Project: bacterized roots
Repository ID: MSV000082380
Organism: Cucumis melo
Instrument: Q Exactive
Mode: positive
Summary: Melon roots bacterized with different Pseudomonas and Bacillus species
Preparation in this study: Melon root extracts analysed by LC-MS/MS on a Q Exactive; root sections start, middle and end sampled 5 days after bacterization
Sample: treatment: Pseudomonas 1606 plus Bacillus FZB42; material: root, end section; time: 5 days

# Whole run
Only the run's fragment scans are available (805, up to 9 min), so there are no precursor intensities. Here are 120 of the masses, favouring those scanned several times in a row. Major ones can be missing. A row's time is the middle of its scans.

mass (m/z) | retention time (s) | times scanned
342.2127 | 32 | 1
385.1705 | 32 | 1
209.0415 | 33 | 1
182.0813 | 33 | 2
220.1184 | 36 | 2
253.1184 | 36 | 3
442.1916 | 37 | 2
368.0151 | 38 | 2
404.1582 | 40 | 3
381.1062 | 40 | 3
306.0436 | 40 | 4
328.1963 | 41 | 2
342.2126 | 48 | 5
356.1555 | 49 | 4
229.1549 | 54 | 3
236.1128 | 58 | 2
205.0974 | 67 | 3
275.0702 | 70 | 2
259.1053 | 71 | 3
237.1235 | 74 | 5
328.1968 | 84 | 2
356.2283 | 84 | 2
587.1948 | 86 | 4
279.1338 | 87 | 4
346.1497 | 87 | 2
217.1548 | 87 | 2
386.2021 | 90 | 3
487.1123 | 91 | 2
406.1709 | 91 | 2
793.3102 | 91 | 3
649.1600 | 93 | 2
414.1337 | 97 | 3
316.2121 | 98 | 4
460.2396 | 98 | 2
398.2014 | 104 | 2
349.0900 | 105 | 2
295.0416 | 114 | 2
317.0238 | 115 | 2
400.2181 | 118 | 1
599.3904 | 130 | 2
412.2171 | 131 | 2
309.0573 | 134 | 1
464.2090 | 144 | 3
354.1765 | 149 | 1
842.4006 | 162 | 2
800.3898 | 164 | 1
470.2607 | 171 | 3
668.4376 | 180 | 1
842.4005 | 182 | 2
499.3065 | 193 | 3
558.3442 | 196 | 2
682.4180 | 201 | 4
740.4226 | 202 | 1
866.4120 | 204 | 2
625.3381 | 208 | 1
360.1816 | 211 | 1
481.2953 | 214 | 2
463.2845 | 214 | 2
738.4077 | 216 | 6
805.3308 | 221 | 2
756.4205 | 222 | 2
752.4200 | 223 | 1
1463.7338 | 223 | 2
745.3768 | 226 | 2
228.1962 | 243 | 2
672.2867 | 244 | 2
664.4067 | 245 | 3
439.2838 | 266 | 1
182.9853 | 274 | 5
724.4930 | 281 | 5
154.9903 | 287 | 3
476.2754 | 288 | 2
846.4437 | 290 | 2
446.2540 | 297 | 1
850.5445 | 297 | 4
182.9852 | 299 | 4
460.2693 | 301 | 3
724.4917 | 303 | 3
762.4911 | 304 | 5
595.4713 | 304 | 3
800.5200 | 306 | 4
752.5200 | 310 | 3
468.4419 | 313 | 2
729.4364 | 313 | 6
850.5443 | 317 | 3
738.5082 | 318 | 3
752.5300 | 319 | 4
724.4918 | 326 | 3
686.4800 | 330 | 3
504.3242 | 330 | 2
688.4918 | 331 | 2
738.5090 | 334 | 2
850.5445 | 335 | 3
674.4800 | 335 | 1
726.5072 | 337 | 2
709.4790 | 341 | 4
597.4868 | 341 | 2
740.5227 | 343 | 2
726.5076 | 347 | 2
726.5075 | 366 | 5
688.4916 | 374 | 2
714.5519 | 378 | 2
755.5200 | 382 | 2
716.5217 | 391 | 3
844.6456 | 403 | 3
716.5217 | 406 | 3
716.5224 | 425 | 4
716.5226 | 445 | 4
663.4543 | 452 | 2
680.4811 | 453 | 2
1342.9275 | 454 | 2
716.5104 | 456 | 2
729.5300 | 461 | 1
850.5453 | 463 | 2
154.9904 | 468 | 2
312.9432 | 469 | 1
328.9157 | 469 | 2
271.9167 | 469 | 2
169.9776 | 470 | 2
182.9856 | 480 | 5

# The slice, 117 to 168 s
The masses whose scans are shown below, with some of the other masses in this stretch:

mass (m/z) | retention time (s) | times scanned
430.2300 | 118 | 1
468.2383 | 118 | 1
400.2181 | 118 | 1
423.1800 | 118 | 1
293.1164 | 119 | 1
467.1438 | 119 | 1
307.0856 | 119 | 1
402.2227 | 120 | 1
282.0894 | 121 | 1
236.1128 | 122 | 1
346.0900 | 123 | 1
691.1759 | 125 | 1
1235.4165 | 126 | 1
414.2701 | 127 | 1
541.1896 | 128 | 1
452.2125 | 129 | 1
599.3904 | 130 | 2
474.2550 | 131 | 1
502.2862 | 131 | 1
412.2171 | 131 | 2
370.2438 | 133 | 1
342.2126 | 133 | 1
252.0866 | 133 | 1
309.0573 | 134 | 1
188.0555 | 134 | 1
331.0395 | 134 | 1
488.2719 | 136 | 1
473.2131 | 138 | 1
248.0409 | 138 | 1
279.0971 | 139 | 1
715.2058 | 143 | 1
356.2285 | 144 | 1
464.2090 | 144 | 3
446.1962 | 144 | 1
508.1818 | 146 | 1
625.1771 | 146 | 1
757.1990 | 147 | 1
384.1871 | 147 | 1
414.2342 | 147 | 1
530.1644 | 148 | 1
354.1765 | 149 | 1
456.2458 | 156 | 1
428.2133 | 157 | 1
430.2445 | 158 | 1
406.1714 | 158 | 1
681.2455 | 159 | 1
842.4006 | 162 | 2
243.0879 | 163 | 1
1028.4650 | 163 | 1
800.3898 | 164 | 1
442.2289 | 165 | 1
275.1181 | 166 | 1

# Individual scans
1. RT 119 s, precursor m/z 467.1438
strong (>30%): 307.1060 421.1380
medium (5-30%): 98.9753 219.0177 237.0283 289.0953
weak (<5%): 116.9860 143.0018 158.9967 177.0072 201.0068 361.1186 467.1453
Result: Reads as metal adduct ion.

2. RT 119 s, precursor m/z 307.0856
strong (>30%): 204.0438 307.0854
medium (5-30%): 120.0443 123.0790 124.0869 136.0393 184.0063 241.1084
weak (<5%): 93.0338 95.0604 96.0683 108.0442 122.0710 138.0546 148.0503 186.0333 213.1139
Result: [M+H]+ of C13H14N4O3S, probably Cc1cc(C)nc(NS(=O)(=O)c2ccc(NC=O)cc2)n1. Class: Benzene and substituted derivatives.
Assigned peaks: m/z 93.0338 C6H5O+; m/z 108.0442 C6H6NO+; m/z 120.0443 C7H6NO+; m/z 122.0710 C6H8N3+; m/z 123.0790 C6H9N3+•; m/z 124.0869 C6H10N3+; m/z 136.0393 C7H6NO2+; m/z 138.0546 C7H8NO2+; m/z 148.0503 C7H6N3O+; m/z 184.0063 C7H6NO3S+; m/z 204.0438 C6H10N3O3S+; m/z 213.1139 C12H13N4+ loss of CH2O3S; m/z 241.1084 C13H13N4O+ loss of H2O2S; m/z 307.0854 precursor
Chance of each structure for C13H14N4O3S [M+H]+: Cc1cc(C)nc(NS(=O)(=O)c2ccc(NC=O)cc2)n1: 73%; not listed: 27%

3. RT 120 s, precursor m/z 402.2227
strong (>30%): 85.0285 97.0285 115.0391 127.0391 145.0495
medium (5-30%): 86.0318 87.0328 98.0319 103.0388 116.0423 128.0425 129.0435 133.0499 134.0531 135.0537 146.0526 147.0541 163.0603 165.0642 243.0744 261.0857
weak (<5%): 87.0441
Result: Fragments with one fitting formula: 163.0603 C6H11O5+, 145.0495 C6H9O4+, 133.0499 C5H9O4+, 127.0391 C6H7O3+, 115.0391 C5H7O3+, 103.0388 C4H7O3+, 97.0285 C5H5O2+, 85.0285 C4H5O2+.

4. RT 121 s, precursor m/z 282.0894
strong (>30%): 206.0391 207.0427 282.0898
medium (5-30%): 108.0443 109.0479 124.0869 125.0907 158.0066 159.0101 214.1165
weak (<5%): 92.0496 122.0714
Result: Fragments with one fitting formula: 124.0869 C6H10N3+, 122.0714 C6H8N3+, 108.0443 C6H6NO+.

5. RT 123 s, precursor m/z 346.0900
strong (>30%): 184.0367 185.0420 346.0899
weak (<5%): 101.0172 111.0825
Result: Best ion formula, uncertain: C15H17NNaO7+.
Assigned peaks: m/z 184.0367 C9H7NNaO2+; m/z 185.0420 C6H10NaO5+; m/z 346.0899 precursor

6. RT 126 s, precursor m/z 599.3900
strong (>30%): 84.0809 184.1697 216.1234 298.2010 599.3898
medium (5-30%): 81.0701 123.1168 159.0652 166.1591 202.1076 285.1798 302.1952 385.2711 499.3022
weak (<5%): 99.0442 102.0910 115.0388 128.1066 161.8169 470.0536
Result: Best ion formula, uncertain: C31H55N2O9+.
Assigned peaks: m/z 81.0701 C6H9+; m/z 84.0809 C5H10N+; m/z 99.0442 C5H7O2+; m/z 115.0388 C5H7O3+; m/z 123.1168 C9H15+; m/z 159.0652 C7H11O4+; m/z 166.1591 C11H20N+; m/z 184.1697 C11H22NO+; m/z 202.1076 C9H16NO4+; m/z 216.1234 C10H18NO4+; m/z 298.2010 C16H28NO4+; m/z 499.3022 C25H43N2O8+; m/z 599.3898 precursor

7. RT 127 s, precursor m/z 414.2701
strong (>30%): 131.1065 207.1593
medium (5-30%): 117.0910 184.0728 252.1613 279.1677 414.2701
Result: Best ion formula, uncertain: C18H40NO9+.
Assigned peaks: m/z 117.0910 C6H13O2+; m/z 131.1065 C7H15O2+; m/z 207.1593 C10H23O4+; m/z 414.2701 precursor

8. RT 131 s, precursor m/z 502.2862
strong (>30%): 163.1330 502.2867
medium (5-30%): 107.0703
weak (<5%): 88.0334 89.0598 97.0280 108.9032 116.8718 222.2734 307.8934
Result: Best ion formula, uncertain: C21H44NO12+.
Assigned peaks: m/z 89.0598 C4H9O2+; m/z 97.0280 C5H5O2+; m/z 107.0703 C4H11O3+; m/z 163.1330 C8H19O3+; m/z 502.2867 precursor

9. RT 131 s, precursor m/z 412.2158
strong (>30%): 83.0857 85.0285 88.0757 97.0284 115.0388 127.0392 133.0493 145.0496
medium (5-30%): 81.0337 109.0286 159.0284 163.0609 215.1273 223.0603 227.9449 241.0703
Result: Tentative formulas, best first: C21H34NO5S+ 0.80. The first would be C21H33NO5S as [M+H]+. If C21H34NO5S+: fragments: 223.0603 C11H11O5+, 215.1273 C11H19O4+, 163.0609 C6H11O5+, 159.0284 C6H7O5+, 145.0496 C6H9O4+, 133.0493 C5H9O4+, 127.0392 C6H7O3+, 115.0388 C5H7O3+, 109.0286 C6H5O2+, 97.0284 C5H5O2+, 88.0757 C4H10NO+, 85.0285 C4H5O2+, 83.0857 C6H11+, 81.0337 C5H5O+.

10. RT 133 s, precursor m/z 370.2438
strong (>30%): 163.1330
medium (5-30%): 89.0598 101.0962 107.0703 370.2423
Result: Tentative formulas, best first: C16H36NO8+ 0.84. The first would be C16H32O8 as [M+NH4]+. If C16H36NO8+: fragments: 163.1330 C8H19O3+, 107.0703 C4H11O3+, 101.0962 C6H13O+, 89.0598 C4H9O2+.

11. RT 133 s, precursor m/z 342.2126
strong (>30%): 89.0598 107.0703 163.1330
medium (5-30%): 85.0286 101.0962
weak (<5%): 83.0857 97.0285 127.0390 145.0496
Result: Likely CCCCOCCOCCOC1OC(CO)C(O)C(O)C1O or a close isomer (C14H28O8, [M+NH4]+). Class: Organooxygen compounds.
Assigned peaks: m/z 83.0857 C6H11+; m/z 85.0286 C4H5O2+; m/z 89.0598 C4H9O2+; m/z 101.0962 C6H13O+; m/z 107.0703 C4H11O3+; m/z 163.1330 C8H19O3+

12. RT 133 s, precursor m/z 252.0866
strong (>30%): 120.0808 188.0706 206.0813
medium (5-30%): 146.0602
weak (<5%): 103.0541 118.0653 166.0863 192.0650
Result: [M+H]+ of C12H13NO5, probably n-carboxyacetyl-d-phenylalanine, O=C(O)CC(=O)NC(Cc1ccccc1)C(=O)O. Class: Carboxylic acids and derivatives.
Assigned peaks: m/z 118.0653 C8H8N+; m/z 120.0808 C8H10N+ phenylalanine immonium; m/z 146.0602 C9H8NO+; m/z 188.0706 C11H10NO2+ loss of CH2O2 + H2O; m/z 206.0813 C11H12NO3+ loss of CH2O2
Chance of each structure for C12H13NO5 [M+H]+: n-carboxyacetyl-d-phenylalanine, O=C(O)CC(=O)NC(Cc1ccccc1)C(=O)O: 75%; not listed: 25%

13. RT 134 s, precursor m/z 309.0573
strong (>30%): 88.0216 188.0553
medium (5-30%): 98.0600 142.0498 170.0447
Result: Tentative formulas, best first: C10H17N2O5S2+ 0.70. The first would be C10H16N2O5S2 as [M+H]+. If C10H17N2O5S2+: fragment formulas: 170.0447 C7H8NO4+, 142.0498 C6H8NO3+, 98.0600 C5H8NO+, 88.0216 C3H6NS+.

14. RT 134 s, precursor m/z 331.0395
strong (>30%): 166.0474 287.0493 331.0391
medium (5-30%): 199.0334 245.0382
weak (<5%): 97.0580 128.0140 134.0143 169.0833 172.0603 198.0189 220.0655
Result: Best ion formula, uncertain: C10H16N2NaO5S2+. Class: Carboxylic acids and derivatives.
Assigned peaks: m/z 166.0474 C6H9NNaO3+; m/z 198.0189 C6H9NNaO3S+; m/z 245.0382 C7H14N2NaO2S2+ loss of C3H2O3; m/z 287.0493 C9H16N2NaO3S2+ loss of CO2; m/z 331.0391 precursor
Chance of each structure for C10H16N2O5S2 [M+Na]+: CN(C)C(=S)SCCC(NC(=O)CC(=O)O)C(=O)O (in silico): 12%; not listed: 88%

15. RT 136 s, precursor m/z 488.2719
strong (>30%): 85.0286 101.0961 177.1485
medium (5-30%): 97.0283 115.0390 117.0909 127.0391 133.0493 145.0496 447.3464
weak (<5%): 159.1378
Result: Best ion formula, uncertain: C20H42NO12+.
Assigned peaks: m/z 85.0286 C4H5O2+; m/z 97.0283 C5H5O2+; m/z 101.0961 C6H13O+; m/z 115.0390 C5H7O3+; m/z 117.0909 C6H13O2+; m/z 127.0391 C6H7O3+; m/z 133.0493 C5H9O4+; m/z 145.0496 C6H9O4+; m/z 159.1378 C9H19O2+; m/z 177.1485 C9H21O3+

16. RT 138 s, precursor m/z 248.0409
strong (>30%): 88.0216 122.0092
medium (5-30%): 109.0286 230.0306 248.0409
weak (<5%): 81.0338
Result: Best ion formula, uncertain: C9H14NO3S2+.
Assigned peaks: m/z 88.0216 C3H6NS+; m/z 109.0286 C6H5O2+; m/z 122.0092 C3H8NS2+; m/z 230.0306 C9H12NO2S2+ loss of H2O; m/z 248.0409 precursor
Chance of each structure for C9H13NO3S2 [M+H]+: CN(C)C(=S)SC1CC(=O)C2OCC1O2 (in silico): 6%; CN(C)C(=S)SCCC1=CC(=O)OC1O (in silico): 4%; not listed: 90%

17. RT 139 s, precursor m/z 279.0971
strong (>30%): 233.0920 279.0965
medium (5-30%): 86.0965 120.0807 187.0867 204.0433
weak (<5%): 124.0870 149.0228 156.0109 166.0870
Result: Tentative formulas, best first: C13H15N2O5+ 0.75. The first would be C13H14N2O5 as [M+H]+. If C13H15N2O5+: assigned ions: 233.0920 C12H13N2O3+, 187.0867 C11H11N2O+, 120.0807 C8H10N+. Neutral losses: CH2O2 to 233.0920.

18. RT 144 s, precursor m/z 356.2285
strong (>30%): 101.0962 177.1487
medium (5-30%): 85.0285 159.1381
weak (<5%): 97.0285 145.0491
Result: C15H34NO8+; most likely C15H30O8 as [M+NH4]+. No structure assigned.
Assigned peaks: m/z 85.0285 C4H5O2+; m/z 101.0962 C6H13O+; m/z 159.1381 C9H19O2+; m/z 177.1487 C9H21O3+

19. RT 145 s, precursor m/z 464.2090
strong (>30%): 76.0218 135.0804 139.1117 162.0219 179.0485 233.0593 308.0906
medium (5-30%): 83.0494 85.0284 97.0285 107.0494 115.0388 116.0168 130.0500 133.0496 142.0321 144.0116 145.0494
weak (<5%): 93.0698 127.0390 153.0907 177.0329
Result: Fragments with one fitting formula: 145.0494 C6H9O4+, 139.1117 C9H15O+, 135.0804 C9H11O+, 133.0496 C5H9O4+, 130.0500 C5H8NO3+, 115.0388 C5H7O3+, 107.0494 C7H7O+, 97.0285 C5H5O2+, 85.0284 C4H5O2+, 83.0494 C5H7O+.

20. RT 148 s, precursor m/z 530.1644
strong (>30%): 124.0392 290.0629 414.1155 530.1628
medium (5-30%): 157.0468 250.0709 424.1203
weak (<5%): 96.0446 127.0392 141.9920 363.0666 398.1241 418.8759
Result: C24H29NNaO11+; most likely C24H29NO11 as [M+Na]+. No structure assigned. Class: Organooxygen compounds. Another ion of the same compound would help confirm this.
Assigned peaks: m/z 96.0446 C5H6NO+; m/z 124.0392 C6H6NO2+; m/z 127.0392 C6H7O3+; m/z 157.0468 C5H10NaO4+; m/z 250.0709 C12H12NO5+; m/z 290.0629 C12H13NNaO6+; m/z 398.1241 C21H20NO7+; m/z 414.1155 C19H21NNaO8+; m/z 424.1203 C17H23NNaO10+; m/z 530.1628 precursor

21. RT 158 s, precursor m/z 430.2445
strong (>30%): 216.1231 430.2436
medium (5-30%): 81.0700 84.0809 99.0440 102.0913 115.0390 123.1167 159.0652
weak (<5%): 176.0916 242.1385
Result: [M+H]+ of C21H35NO8, probably COC(=O)CCC(=O)OCCN1C(C)(C)CC(OC(=O)CCC(=O)OC)CC1(C)C. Class: Carboxylic acids and derivatives.
Assigned peaks: m/z 81.0700 C6H9+; m/z 84.0809 C5H10N+ tetrahydropyridinium (piperidine type); m/z 99.0440 C5H7O2+; m/z 102.0913 C5H12NO+; m/z 115.0390 C5H7O3+; m/z 123.1167 C9H15+; m/z 159.0652 C7H11O4+; m/z 216.1231 C10H18NO4+; m/z 430.2436 precursor
Chance of each structure for C21H35NO8 [M+H]+: COC(=O)CCC(=O)OCCN1C(C)(C)CC(OC(=O)CCC(=O)OC)CC1(C)C: 78%; not listed: 22%

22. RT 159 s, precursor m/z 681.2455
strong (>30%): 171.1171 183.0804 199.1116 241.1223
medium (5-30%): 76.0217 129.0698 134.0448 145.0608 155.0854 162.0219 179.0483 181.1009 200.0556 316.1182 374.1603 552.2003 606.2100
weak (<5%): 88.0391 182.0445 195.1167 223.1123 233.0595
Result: Fragments with one fitting formula: 171.1171 C13H15+, 155.0854 C12H11+, 145.0608 C5H9N2O3+, 129.0698 C10H9+.

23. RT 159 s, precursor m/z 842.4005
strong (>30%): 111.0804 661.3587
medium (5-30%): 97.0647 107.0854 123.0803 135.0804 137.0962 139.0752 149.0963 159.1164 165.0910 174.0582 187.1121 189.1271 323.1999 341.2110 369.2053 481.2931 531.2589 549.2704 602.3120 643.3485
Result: Fragments with one fitting formula: 165.0910 C10H13O2+, 159.1164 C12H15+, 149.0963 C10H13O+, 137.0962 C9H13O+, 135.0804 C9H11O+, 123.0803 C8H11O+, 111.0804 C7H11O+, 107.0854 C8H11+, 97.0647 C6H9O+.

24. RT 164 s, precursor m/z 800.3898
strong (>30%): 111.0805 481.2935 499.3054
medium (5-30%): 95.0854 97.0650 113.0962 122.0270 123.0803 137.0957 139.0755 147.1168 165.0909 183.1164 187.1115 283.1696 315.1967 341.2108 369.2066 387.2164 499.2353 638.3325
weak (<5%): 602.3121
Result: C39H62NO14S+; most likely C39H61NO14S as [M+H]+. No structure assigned. Class: Steroids and steroid derivatives.
Assigned peaks: m/z 95.0854 C7H11+; m/z 97.0650 C6H9O+; m/z 111.0805 C7H11O+; m/z 113.0962 C7H13O+; m/z 122.0270 C3H8NO2S+; m/z 123.0803 C8H11O+; m/z 137.0957 C9H13O+; m/z 139.0755 C8H11O2+; m/z 147.1168 C11H15+; m/z 165.0909 C10H13O2+; m/z 183.1164 C14H15+; m/z 187.1115 C13H15O+; m/z 283.1696 C19H23O2+; m/z 341.2108 C22H29O3+; m/z 369.2066 C23H29O4+; m/z 387.2164 C23H31O5+; m/z 481.2935 C30H41O5+; m/z 499.2353 C25H39O8S+; m/z 499.3054 C30H43O6+; m/z 602.3121 C36H44NO7+; m/z 638.3325 C36H48NO9+
Chance of each structure for C39H61NO14S [M+H]+: CC1(C)C(=O)C(OC2OC(CO)C(O)C(O)C2O)CC2C1=CCC1C2(C)C(=O)CC2(C)C(C(C)(O)C(=O)CC(SCC(N)C(=O)O)C(C)(C)O)C(O)CC12C (in silico): 14%; not listed: 86%

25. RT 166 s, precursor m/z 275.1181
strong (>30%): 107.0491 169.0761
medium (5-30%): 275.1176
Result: Ion formula C18H15N2O+; adduct and structure open.
Assigned peaks: m/z 107.0491 C7H7O+; m/z 169.0761 C11H9N2+; m/z 275.1176 precursor

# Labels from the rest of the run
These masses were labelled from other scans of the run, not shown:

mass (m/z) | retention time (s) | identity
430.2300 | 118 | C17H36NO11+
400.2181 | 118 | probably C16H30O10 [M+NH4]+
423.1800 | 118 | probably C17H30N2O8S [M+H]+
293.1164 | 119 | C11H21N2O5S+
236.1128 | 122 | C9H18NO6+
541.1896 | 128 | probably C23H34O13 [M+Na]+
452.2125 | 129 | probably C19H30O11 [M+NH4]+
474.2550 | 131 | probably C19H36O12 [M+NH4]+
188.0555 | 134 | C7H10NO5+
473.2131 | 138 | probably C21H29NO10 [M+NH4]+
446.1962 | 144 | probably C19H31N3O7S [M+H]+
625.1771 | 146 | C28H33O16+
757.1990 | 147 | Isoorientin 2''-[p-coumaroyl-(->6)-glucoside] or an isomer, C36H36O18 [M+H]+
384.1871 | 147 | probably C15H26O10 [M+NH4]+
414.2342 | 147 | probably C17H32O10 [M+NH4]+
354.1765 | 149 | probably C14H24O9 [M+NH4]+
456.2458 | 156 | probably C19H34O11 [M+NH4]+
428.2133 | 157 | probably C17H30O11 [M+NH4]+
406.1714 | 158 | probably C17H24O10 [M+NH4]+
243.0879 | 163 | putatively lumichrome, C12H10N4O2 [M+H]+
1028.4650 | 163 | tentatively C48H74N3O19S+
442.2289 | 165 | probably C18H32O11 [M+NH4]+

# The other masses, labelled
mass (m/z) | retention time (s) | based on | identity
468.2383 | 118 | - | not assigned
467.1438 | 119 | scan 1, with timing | probably [M+2Na-H]+ of the molecule that gives 423.1800 (C17H30N2O8S)
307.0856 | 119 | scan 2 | likely Cc1cc(C)nc(NS(=O)(=O)c2ccc(NC=O)cc2)n1, C13H14N4O3S [M+H]+
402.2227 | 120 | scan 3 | not assigned
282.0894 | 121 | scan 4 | not assigned
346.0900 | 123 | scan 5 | tentatively C15H17NNaO7+
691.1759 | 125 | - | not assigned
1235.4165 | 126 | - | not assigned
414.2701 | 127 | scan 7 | tentatively C18H40NO9+
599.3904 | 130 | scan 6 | tentatively C31H55N2O9+
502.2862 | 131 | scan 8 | tentatively C21H44NO12+
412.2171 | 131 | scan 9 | not assigned
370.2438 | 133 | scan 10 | not assigned
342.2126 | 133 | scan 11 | likely CCCCOCCOCCOC1OC(CO)C(O)C(O)C1O or an isomer, C14H28O8 [M+NH4]+, usually a lab contaminant
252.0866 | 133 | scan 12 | likely n-carboxyacetyl-d-phenylalanine, C12H13NO5 [M+H]+
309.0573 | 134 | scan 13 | not assigned
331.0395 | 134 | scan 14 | tentatively C10H16N2NaO5S2+
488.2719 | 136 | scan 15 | tentatively C20H42NO12+
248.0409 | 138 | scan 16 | tentatively C9H14NO3S2+
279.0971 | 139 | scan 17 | not assigned
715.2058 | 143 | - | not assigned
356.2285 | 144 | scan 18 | probably C15H30O8 [M+NH4]+
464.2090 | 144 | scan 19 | not assigned
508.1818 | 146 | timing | probably [M+H]+ of the molecule that gives 530.1644 (C24H29NO11)
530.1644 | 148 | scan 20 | probably C24H29NO11 [M+Na]+
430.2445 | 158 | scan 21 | likely COC(=O)CCC(=O)OCCN1C(C)(C)CC(OC(=O)CCC(=O)OC)CC1(C)C, C21H35NO8 [M+H]+, usually a lab contaminant
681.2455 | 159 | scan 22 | not assigned
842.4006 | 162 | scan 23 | not assigned
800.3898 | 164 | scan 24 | probably C39H61NO14S [M+H]+
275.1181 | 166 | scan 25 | C18H15N2O+

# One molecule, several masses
- At 118 s, 2 masses probably come from one molecule, C17H30N2O8S: 423.1800 [M+H]+ and 467.1438 [M+2Na-H]+.
- At 148 s, 2 masses probably come from one molecule, C24H29NO11: 530.1644 [M+Na]+ and 508.1818 [M+H]+.